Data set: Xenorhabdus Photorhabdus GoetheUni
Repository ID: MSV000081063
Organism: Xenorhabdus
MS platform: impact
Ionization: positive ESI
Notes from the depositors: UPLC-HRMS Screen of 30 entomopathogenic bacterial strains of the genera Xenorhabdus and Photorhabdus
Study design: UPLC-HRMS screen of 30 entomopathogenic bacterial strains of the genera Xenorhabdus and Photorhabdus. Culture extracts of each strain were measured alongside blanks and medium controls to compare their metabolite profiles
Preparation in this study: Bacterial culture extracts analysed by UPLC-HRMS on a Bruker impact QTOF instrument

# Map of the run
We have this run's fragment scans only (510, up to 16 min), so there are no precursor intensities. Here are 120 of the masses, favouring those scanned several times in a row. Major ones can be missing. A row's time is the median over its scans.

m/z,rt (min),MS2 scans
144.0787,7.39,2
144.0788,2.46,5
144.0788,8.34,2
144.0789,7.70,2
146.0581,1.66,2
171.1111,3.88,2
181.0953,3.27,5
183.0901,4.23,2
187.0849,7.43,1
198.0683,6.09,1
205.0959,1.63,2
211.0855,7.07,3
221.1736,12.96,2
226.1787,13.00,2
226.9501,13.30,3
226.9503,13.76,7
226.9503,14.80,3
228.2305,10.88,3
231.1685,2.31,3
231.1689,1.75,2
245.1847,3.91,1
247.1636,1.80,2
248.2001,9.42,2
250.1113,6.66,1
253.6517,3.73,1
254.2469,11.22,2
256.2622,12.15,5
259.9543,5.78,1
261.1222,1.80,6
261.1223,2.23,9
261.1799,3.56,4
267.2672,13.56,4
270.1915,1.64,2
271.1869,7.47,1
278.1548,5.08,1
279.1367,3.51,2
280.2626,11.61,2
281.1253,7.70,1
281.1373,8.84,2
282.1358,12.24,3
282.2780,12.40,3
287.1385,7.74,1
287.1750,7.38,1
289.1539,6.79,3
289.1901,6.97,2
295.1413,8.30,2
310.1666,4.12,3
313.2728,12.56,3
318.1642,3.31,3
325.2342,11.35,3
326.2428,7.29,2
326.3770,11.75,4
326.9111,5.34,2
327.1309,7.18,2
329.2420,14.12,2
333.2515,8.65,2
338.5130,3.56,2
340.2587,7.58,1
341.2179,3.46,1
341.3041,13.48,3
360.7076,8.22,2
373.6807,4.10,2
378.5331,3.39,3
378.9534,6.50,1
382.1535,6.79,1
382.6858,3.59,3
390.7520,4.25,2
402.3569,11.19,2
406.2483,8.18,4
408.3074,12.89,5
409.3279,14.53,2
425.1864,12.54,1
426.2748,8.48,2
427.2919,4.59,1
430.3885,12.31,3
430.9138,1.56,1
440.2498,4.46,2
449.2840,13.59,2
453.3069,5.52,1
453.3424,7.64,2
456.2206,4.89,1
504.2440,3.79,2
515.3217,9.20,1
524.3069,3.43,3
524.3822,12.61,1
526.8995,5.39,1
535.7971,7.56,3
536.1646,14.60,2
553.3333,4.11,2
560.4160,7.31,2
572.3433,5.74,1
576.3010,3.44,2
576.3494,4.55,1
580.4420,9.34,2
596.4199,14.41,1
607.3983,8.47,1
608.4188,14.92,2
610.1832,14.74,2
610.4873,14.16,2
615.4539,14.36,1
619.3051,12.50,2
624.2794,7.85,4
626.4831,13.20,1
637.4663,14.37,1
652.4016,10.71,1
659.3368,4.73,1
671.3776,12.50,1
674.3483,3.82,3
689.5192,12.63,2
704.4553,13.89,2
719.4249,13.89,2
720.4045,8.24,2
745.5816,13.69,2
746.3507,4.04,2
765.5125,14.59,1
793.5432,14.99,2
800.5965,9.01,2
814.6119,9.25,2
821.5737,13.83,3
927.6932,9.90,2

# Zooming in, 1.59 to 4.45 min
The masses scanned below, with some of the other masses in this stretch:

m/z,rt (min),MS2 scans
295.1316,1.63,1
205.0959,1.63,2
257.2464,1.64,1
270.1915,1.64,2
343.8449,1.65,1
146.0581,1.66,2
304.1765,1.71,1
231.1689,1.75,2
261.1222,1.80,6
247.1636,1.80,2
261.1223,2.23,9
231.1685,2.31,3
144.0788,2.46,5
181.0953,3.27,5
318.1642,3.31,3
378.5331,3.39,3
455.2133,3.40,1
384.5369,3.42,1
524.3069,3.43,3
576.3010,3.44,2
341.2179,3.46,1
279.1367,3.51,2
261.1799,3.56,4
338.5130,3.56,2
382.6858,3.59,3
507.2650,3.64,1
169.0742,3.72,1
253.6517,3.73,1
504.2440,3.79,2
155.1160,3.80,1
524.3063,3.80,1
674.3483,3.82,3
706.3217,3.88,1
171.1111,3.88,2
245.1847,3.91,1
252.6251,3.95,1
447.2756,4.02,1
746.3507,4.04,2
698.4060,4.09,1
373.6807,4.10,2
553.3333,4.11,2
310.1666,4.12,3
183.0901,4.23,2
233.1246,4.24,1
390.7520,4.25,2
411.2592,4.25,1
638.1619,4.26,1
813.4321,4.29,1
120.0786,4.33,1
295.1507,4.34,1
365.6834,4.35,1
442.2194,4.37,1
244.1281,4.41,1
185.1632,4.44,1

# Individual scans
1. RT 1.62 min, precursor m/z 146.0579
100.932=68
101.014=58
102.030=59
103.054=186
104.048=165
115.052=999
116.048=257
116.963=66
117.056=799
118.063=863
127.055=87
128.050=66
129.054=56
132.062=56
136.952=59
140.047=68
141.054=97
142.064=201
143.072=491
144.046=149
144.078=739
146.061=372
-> Composition C9H8NO+; not identified further. This scan alone may not settle the call.

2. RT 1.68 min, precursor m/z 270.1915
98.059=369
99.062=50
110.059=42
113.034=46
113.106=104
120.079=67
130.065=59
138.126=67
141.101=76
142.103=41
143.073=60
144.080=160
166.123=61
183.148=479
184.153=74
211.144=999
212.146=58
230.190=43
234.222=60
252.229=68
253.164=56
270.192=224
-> [M+H]+ of C12H23N5O2; a weak lead is cyclo(L-Leu-Arg), CC(C)CC1NC(=O)C(CCCNC(=N)N)NC1=O or something close to it. Confidence 0.59. Likely class: Carboxylic acids and derivatives.
Assigned peaks: 98.059 C5H8NO+ | 110.059 C6H8NO+ | 113.034 C4H5N2O2+ | 113.106 C6H13N2+ | 120.079 C8H10N+ | 130.065 C9H8N+ | 138.126 C9H16N+ | 141.101 C7H13N2O+ | 144.080 C10H10N+ | 166.123 C10H16NO+ | 183.148 C10H19N2O+ (loss of C2H5N3O) | 211.144 C11H19N2O2+ (loss of CH5N3) | 253.164 C12H21N4O2+ (loss of NH3) | 270.192 C12H24N5O2+ precursor

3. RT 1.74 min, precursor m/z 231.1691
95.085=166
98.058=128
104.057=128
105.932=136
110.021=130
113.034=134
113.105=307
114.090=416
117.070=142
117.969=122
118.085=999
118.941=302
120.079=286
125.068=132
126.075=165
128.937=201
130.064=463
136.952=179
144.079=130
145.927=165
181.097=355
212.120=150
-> Small ions: 118.085 C5H12NO2+, 113.105 C6H13N2+. Candidate ion formulas, none certain: C11H23N2O3+, score 0.17. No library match.

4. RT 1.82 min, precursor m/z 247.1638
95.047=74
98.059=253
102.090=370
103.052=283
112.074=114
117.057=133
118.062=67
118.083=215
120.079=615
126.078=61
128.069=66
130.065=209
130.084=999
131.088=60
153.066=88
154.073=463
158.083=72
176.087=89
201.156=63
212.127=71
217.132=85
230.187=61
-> Candidate ion formulas, none certain: C11H23N2O4+, score 0.28. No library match.

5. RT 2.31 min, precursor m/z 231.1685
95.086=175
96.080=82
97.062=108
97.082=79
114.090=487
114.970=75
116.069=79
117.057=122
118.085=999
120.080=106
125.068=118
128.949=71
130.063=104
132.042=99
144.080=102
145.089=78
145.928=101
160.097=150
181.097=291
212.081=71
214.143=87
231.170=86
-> C11H23N2O3+; most likely C11H22N2O3 as [M+H]+. No structure assigned. Confidence 0.79. Likely class: Carboxylic acids and derivatives.
Ranked candidates for C11H22N2O3 [M+H]+: 46% 2-(6-aminohexanoylamino)-3-methylbutanoic acid, CC(C)C(NC(=O)CCCCCN)C(=O)O | 4% 2-(6-aminohexanoylamino)pentanoic acid, CCCC(NC(=O)CCCCCN)C(=O)O | 4% 2-(5-aminohexanoylamino)-3-methylbutanoic acid, CC(N)CCCC(=O)NC(C(=O)O)C(C)C | 46% other
Assigned peaks: 95.086 C7H11+ | 96.080 C6H10N+ | 97.062 C6H9O+ | 114.090 C6H12NO+ | 116.069 C5H10NO2+ | 118.085 C5H12NO2+ | 120.080 C8H10N+ | 125.068 C6H9N2O+ | 160.097 C7H14NO3+ (loss of C4H9N) | 214.143 C11H20NO3+ (loss of NH3) | 231.170 C11H23N2O3+ precursor

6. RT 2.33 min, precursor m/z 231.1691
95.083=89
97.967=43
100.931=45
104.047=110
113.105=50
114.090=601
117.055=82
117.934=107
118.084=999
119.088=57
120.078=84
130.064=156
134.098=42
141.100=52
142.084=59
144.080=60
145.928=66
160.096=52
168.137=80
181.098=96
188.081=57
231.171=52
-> Tentatively 2-(6-aminohexanoylamino)-3-methylbutanoic acid, CC(C)C(NC(=O)CCCCCN)C(=O)O (C11H22N2O3, [M+H]+). Confidence 0.54. Likely class: Carboxylic acids and derivatives.
Ranked candidates for C11H22N2O3 [M+H]+: 54% 2-(6-aminohexanoylamino)-3-methylbutanoic acid, CC(C)C(NC(=O)CCCCCN)C(=O)O | 6% 2-(6-aminohexanoylamino)pentanoic acid, CCCC(NC(=O)CCCCCN)C(=O)O | 4% 2-(5-aminohexanoylamino)-3-methylbutanoic acid, CC(N)CCCC(=O)NC(C(=O)O)C(C)C | 36% other
Assigned peaks: 95.083 C7H11+ | 104.047 C7H6N+ | 113.105 C6H13N2+ | 114.090 C6H12NO+ | 118.084 C5H12NO2+ | 120.078 C8H10N+ | 141.100 C7H13N2O+ (loss of C4H10O2) | 142.084 C7H12NO2+ (loss of C4H11NO) | 160.096 C7H14NO3+ (loss of C4H9N) | 168.137 C10H18NO+ (loss of CH5NO2) | 231.171 C11H23N2O3+ precursor

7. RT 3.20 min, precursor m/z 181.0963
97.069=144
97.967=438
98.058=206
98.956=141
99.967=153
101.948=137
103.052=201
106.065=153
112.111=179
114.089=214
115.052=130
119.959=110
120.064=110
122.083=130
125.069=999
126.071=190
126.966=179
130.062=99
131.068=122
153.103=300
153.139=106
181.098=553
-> Precursor loses C2H5NO2 to 106.065. No formula scored well. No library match.

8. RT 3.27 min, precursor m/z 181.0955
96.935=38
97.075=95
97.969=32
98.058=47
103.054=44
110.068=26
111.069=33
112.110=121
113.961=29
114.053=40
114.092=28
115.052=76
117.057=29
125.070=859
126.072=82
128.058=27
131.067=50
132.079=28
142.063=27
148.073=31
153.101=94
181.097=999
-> Tentative composition C9H13N2O2+. This scan alone may not settle the call. Confidence 0.79.
Assigned peaks: 97.075 C5H9N2+ (loss of C4H4O2) | 98.058 C5H8NO+ (loss of C4H5NO) | 103.054 C8H7+ (loss of CH6N2O2) | 114.053 C5H8NO2+ (loss of C4H5N) | 125.070 C6H9N2O+ (loss of C3H4O) | 153.101 C8H13N2O+ (loss of CO) | 181.097 C9H13N2O2+ precursor

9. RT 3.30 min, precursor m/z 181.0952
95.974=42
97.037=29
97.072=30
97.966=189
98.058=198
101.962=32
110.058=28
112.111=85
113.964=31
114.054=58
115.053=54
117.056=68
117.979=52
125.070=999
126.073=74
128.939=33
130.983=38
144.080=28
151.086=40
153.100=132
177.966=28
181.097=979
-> Tentative composition C9H13N2O2+. This scan alone may not settle the call. Confidence 0.79.
Assigned peaks: 98.058 C5H8NO+ (loss of C4H5NO) | 114.054 C5H8NO2+ (loss of C4H5N) | 125.070 C6H9N2O+ (loss of C3H4O) | 151.086 C8H11N2O+ (loss of CH2O) | 153.100 C8H13N2O+ (loss of CO) | 181.097 C9H13N2O2+ precursor

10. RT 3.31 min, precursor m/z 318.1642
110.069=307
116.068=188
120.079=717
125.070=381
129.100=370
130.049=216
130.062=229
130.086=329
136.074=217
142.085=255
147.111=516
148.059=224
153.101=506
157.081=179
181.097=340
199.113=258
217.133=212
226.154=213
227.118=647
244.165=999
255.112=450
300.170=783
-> Tentative composition C13H24N3O6+. Confidence 0.60.
Assigned peaks: 110.069 C5H8N3+ | 120.079 C8H10N+ | 125.070 C6H9N2O+ | 129.100 C6H13N2O+ | 130.049 C5H8NO3+ | 130.062 C9H8N+ | 130.086 C6H12NO2+ | 136.074 C8H10NO+ | 142.085 C7H12NO2+ | 147.111 C6H15N2O2+ | 148.059 C5H10NO4+ | 153.101 C8H13N2O+ | 181.097 C9H13N2O2+ | 226.154 C11H20N3O2+ (loss of C2H4O4) | 244.165 C11H22N3O3+ (loss of C2H2O3)

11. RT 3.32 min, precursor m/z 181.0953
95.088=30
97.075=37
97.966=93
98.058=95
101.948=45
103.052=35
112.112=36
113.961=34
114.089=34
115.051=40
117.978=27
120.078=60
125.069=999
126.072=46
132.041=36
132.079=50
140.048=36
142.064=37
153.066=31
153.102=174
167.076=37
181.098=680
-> Candidate ion formulas, none certain: C9H13N2O2+, score 0.82. Top candidate: [M+H]+ of C9H12N2O2. If C9H13N2O2+: assigned ions: 153.102 C8H13N2O+, 125.069 C6H9N2O+, 120.078 C8H10N+, 98.058 C5H8NO+. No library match.

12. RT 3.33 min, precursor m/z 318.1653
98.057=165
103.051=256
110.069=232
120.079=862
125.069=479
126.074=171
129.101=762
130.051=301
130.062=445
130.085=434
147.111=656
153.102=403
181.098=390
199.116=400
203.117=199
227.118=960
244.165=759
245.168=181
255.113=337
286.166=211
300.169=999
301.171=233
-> Tentative composition C13H24N3O6+. Confidence 0.60.
Assigned peaks: 110.069 C5H8N3+ | 120.079 C8H10N+ | 125.069 C6H9N2O+ | 129.101 C6H13N2O+ | 130.062 C9H8N+ | 130.085 C6H12NO2+ | 147.111 C6H15N2O2+ | 153.102 C8H13N2O+ | 203.117 C12H15N2O+ | 244.165 C11H22N3O3+ (loss of C2H2O3)

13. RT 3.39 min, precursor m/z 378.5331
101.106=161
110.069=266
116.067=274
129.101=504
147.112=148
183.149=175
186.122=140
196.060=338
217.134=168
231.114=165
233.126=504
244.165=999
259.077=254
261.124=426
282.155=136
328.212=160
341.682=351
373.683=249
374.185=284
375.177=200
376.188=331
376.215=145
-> Small ions: 101.106 C5H13N2+. No formula scored well. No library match.

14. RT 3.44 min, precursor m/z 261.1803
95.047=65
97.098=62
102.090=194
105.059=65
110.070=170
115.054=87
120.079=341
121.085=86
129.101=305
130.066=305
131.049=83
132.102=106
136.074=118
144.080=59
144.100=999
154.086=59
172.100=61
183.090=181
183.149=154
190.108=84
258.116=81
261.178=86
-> C12H25N2O4+; most likely C12H24N2O4 as [M+H]+. No structure assigned. Confidence 0.75. Likely class: Carboxylic acids and derivatives. This scan alone may not settle the call.
Assigned peaks: 95.047 C6H7O+ | 102.090 C5H12NO+ | 115.054 C9H7+ | 120.079 C8H10N+ | 121.085 C5H13O3+ | 129.101 C6H13N2O+ | 130.066 C9H8N+ | 131.049 C9H7O+ | 132.102 C6H14NO2+ | 136.074 C8H10NO+ | 144.080 C10H10N+ | 144.100 C7H14NO2+ | 183.149 C10H19N2O+ (loss of C2H6O3) | 261.178 C12H25N2O4+ precursor

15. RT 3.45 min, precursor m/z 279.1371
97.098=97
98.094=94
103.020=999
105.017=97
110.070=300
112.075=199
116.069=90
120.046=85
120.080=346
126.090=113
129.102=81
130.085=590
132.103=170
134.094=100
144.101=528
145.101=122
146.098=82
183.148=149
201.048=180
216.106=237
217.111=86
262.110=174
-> Tentative composition C11H23N2O4S+. Confidence 0.59.
Assigned peaks: 98.094 C6H12N+ | 103.020 C4H7OS+ | 105.017 C3H5O4+ | 112.075 C6H10NO+ | 116.069 C5H10NO2+ | 120.046 C4H10NOS+ | 120.080 C8H10N+ | 126.090 C7H12NO+ | 129.102 C6H13N2O+ | 130.085 C6H12NO2+ | 134.094 C9H12N+ | 144.101 C7H14NO2+ | 146.098 C7H16NS+ | 183.148 C10H19N2O+ (loss of CH4O3S) | 262.110 C11H20NO4S+ (loss of NH3)

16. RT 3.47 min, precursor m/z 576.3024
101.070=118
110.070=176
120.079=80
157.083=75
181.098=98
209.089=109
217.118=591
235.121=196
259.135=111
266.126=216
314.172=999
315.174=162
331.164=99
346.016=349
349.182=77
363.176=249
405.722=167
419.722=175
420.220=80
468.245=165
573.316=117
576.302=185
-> C28H42N5O8+; most likely C28H41N5O8 as [M+H]+. No structure assigned. Confidence 0.73.
Ranked candidates for C28H41N5O8 [M+H]+: 6% CC(C)C(N)C(=O)NC(Cc1ccc(O)cc1)C(=O)N1CCCC1C(=O)N1CCCC1C(=O)NC(C(=O)O)C(C)O (in silico) | 5% CC(C)C(NC(=O)C(N)Cc1ccc(O)cc1)C(=O)N1CCCC1C(=O)N1CCCC1C(=O)NC(C(=O)O)C(C)O (in silico) | 89% other
Assigned peaks: 101.070 C4H9N2O+ | 110.070 C5H8N3+ | 120.079 C8H10N+ | 157.083 C8H13O3+ | 181.098 C14H13+ | 209.089 C10H13N2O3+ | 235.121 C16H15N2+ | 259.135 C10H19N4O4+ | 266.126 C16H16N3O+ | 314.172 C19H24NO3+ | 331.164 C18H23N2O4+ | 576.302 C28H42N5O8+ precursor

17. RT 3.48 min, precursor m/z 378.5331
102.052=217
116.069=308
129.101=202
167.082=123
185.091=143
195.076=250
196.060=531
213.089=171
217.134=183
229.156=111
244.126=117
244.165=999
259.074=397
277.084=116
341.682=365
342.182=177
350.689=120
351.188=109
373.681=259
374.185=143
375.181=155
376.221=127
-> Small ions: 116.069 C5H10NO2+, 102.052 C4H8NO2+. No formula scored well. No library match.

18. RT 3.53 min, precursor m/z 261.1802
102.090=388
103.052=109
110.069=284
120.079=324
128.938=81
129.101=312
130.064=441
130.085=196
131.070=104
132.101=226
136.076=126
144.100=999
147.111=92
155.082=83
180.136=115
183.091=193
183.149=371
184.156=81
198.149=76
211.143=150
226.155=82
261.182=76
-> C12H25N2O4+; most likely C12H24N2O4 as [M+H]+. No structure assigned. Confidence 0.79. Likely class: Carboxylic acids and derivatives.
Assigned peaks: 102.090 C5H12NO+ | 103.052 C8H7+ | 120.079 C8H10N+ | 129.101 C6H13N2O+ | 130.064 C9H8N+ | 130.085 C6H12NO2+ | 131.070 C6H11O3+ | 132.101 C6H14NO2+ | 136.076 C8H10NO+ | 144.100 C7H14NO2+ | 147.111 C6H15N2O2+ | 180.136 C11H18NO+ | 183.149 C10H19N2O+ (loss of C2H6O3) | 211.143 C11H19N2O2+

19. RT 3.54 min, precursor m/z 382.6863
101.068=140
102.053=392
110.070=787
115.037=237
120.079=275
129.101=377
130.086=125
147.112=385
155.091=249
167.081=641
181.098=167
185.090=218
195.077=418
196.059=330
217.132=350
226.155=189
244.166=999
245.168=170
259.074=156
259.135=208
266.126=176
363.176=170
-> Small ions: 102.053 C4H8NO2+, 101.068 C4H9N2O+. No formula scored well. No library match.

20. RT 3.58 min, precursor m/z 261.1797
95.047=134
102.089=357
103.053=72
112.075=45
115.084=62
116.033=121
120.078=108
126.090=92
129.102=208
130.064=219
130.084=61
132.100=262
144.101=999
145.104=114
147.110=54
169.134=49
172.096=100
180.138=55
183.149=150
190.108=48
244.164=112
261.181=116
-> C12H25N2O4+; most likely C12H24N2O4 as [M+H]+. No structure assigned. Confidence 0.81. Likely class: Carboxylic acids and derivatives.
Assigned peaks: 95.047 C6H7O+ | 102.089 C5H12NO+ | 103.053 C8H7+ | 112.075 C6H10NO+ | 115.084 C5H11N2O+ | 116.033 C4H6NO3+ | 120.078 C8H10N+ | 126.090 C7H12NO+ | 129.102 C6H13N2O+ | 130.064 C9H8N+ | 130.084 C6H12NO2+ | 132.100 C6H14NO2+ | 144.101 C7H14NO2+ | 147.110 C6H15N2O2+ | 169.134 C9H17N2O+ (loss of C3H8O3) | 172.096 C8H14NO3+ (loss of C4H11NO) | 180.138 C11H18NO+ | 183.149 C10H19N2O+ (loss of C2H6O3) | 261.181 C12H25N2O4+ precursor

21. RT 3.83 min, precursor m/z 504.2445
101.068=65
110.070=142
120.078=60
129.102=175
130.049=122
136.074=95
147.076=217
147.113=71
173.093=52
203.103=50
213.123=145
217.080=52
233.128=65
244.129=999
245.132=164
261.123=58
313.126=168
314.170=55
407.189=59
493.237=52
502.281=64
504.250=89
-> C24H34N5O7+; most likely C24H33N5O7 as [M+H]+. No structure assigned. Confidence 0.91. Likely class: Polypeptides. This scan alone may not settle the call.
Ranked candidates for C24H33N5O7 [M+H]+: 19% NC(=O)CCC(NC(=O)C1CCCN1C(=O)C(Cc1ccc(O)cc1)NC(=O)C1CCCN1)C(=O)O (in silico) | 81% other
Assigned peaks: 110.070 C5H8N3+ | 120.078 C8H10N+ | 129.102 C6H13N2O+ | 130.049 C5H8NO3+ | 136.074 C8H10NO+ | 147.076 C5H11N2O3+ | 147.113 C6H15N2O2+ | 217.080 C8H13N2O5+ | 407.189 C19H27N4O6+ (loss of C5H7NO)

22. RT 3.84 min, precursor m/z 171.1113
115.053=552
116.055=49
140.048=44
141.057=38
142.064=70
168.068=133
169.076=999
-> Tentative composition C8H15N2O2+. Much of the strong signal is not assigned to this ion.

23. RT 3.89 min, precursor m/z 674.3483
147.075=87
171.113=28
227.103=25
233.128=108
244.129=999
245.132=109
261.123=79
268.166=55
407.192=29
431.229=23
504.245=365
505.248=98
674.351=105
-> [M+H]+ of C32H47N7O9; a weak lead is CC(N)C(=O)NC(C(=O)N1CCCC1C(=O)NC(Cc1ccc(O)cc1)C(=O)N1CCCC1C(=O)NC(CCC(N)=O)C(=O)O)C(C)C or something close to it. Confidence 0.51.
Assigned peaks: 147.075 C5H11N2O3+ | 674.351 C32H48N7O9+ precursor

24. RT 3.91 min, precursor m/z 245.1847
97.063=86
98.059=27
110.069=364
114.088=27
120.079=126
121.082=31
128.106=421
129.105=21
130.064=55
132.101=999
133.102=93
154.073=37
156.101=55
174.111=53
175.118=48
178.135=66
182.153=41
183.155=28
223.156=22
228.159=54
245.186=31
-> C12H25N2O3+; most likely C12H24N2O3 as [M+H]+. No structure assigned. Confidence 0.96.
Assigned peaks: 97.063 C6H9O+ | 120.079 C8H10N+ | 128.106 C7H14NO+ | 130.064 C9H8N+ | 132.101 C6H14NO2+ | 156.101 C8H14NO2+ (loss of C4H11NO) | 174.111 C8H16NO3+ (loss of C4H9N) | 182.153 C11H20NO+ (loss of CH5NO2) | 228.159 C12H22NO3+ (loss of NH3) | 245.186 C12H25N2O3+ precursor

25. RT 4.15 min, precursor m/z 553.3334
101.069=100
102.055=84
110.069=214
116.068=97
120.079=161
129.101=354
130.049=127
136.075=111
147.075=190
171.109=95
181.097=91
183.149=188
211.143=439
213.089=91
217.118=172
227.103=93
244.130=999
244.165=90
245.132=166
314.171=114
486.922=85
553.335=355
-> C26H45N6O7+; most likely C26H44N6O7 as [M+H]+. No structure assigned. This scan alone may not settle the call. Confidence 0.89.
Ranked candidates for C26H44N6O7 [M+H]+: 43% CC(C)CC(N)C(=O)N1CCCC1C(=O)NC(C(=O)N1CCCC1C(=O)NC(CCC(N)=O)C(=O)O)C(C)C | 5% CCC(C)C(N)C(=O)N1CCCC1C(=O)NC(C(=O)N1CCCC1C(=O)NC(CCC(N)=O)C(=O)O)C(C)C (in silico) | 52% other
Assigned peaks: 101.069 C4H9N2O+ | 102.055 C4H8NO2+ | 110.069 C5H8N3+ | 120.079 C8H10N+ | 129.101 C6H13N2O+ | 130.049 C5H8NO3+ | 136.075 C8H10NO+ | 147.075 C5H11N2O3+ | 181.097 C9H13N2O2+ | 183.149 C10H19N2O+ | 211.143 C11H19N2O2+ | 213.089 C14H13O2+ | 244.130 C15H18NO2+ | 553.335 C26H45N6O7+ precursor

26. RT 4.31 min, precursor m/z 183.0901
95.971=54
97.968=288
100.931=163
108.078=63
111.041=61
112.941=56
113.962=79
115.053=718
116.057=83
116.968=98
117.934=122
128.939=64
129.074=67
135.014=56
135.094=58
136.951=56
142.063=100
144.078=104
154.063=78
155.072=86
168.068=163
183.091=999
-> Tentatively Harman, Cc1nccc2c1[nH]c1ccccc12 (C12H10N2, [M+H]+). Confidence 0.56.
Ranked candidates for C12H10N2 [M+H]+: 56% Harman, Cc1nccc2c1[nH]c1ccccc12 | 5% Marinoquinoline A, Cc1nc2ccccc2c2cc[nH]c12 | 39% other
Assigned peaks: 115.053 C9H7+ (loss of C3H4N2) | 142.063 C10H8N+ (loss of C2H3N) | 144.078 C10H10N+ (loss of C2HN) | 154.063 C11H8N+ (loss of CH3N) | 183.091 C12H11N2+ precursor

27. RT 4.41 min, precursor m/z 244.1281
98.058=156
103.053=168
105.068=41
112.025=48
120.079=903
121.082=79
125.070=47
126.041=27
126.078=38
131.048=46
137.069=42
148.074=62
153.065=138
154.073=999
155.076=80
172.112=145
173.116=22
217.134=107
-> Composition C10H18N3O4+; not identified further. May be an in-source fragment. Confidence 0.94.
Assigned peaks: 98.058 C5H8NO+ | 103.053 C8H7+ | 105.068 C8H9+ | 120.079 C8H10N+ | 125.070 C6H9N2O+ | 131.048 C9H7O+ | 137.069 C7H9N2O+ | 148.074 C9H10NO+ | 153.065 C7H9N2O2+ (loss of C3H9NO2)

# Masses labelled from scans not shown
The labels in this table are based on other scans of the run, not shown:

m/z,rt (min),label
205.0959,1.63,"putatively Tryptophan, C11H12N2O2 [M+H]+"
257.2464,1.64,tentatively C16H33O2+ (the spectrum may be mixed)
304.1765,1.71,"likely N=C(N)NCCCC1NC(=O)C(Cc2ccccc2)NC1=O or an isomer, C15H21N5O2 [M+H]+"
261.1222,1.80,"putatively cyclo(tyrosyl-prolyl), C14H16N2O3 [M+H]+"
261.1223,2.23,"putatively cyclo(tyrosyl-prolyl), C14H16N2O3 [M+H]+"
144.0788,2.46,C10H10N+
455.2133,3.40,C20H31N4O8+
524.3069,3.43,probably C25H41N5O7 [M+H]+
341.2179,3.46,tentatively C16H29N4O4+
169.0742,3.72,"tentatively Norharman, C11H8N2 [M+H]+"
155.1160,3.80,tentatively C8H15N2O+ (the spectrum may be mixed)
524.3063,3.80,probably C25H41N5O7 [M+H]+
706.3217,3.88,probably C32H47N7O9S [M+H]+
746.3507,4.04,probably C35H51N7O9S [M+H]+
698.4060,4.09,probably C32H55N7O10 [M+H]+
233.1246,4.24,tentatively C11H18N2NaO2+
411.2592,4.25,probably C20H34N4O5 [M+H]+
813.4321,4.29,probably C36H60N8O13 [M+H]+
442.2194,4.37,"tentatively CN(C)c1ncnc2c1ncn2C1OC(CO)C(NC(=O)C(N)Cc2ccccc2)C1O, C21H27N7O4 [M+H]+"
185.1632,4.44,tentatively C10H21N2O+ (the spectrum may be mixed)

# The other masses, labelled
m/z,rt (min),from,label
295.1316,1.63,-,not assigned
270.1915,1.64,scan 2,"tentatively cyclo(L-Leu-Arg) or an isomer, C12H23N5O2 [M+H]+"
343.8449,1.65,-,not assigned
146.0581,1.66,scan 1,probably C9H8NO+
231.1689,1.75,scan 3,not assigned
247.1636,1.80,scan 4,not assigned
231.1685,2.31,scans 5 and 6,"tentatively 2-(6-aminohexanoylamino)-3-methylbutanoic acid, C11H22N2O3 [M+H]+"
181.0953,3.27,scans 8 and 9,tentatively C9H13N2O2+
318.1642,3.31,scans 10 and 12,tentatively C13H24N3O6+
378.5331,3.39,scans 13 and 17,not assigned
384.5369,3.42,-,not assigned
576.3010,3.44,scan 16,probably C28H41N5O8 [M+H]+
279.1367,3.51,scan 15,tentatively C11H23N2O4S+
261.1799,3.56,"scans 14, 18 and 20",probably C12H24N2O4 [M+H]+
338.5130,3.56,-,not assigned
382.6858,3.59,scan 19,not assigned
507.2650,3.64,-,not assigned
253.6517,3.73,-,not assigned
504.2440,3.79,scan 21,probably C24H33N5O7 [M+H]+
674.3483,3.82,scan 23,"tentatively CC(N)C(=O)NC(C(=O)N1CCCC1C(=O)NC(Cc1ccc(O)cc1)C(=O)N1CCCC1C(=O)NC(CCC(N)=O)C(=O)O)C(C)C or an isomer, C32H47N7O9 [M+H]+"
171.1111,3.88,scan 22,tentatively C8H15N2O2+ (the spectrum may be mixed)
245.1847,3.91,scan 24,probably C12H24N2O3 [M+H]+
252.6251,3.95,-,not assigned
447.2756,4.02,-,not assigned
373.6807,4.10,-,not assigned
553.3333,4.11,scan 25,probably C26H44N6O7 [M+H]+
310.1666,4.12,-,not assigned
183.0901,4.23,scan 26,"tentatively Harman, C12H10N2 [M+H]+"
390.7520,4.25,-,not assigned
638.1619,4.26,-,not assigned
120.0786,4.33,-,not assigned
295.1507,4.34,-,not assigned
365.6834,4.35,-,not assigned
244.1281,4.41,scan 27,probably C10H18N3O4+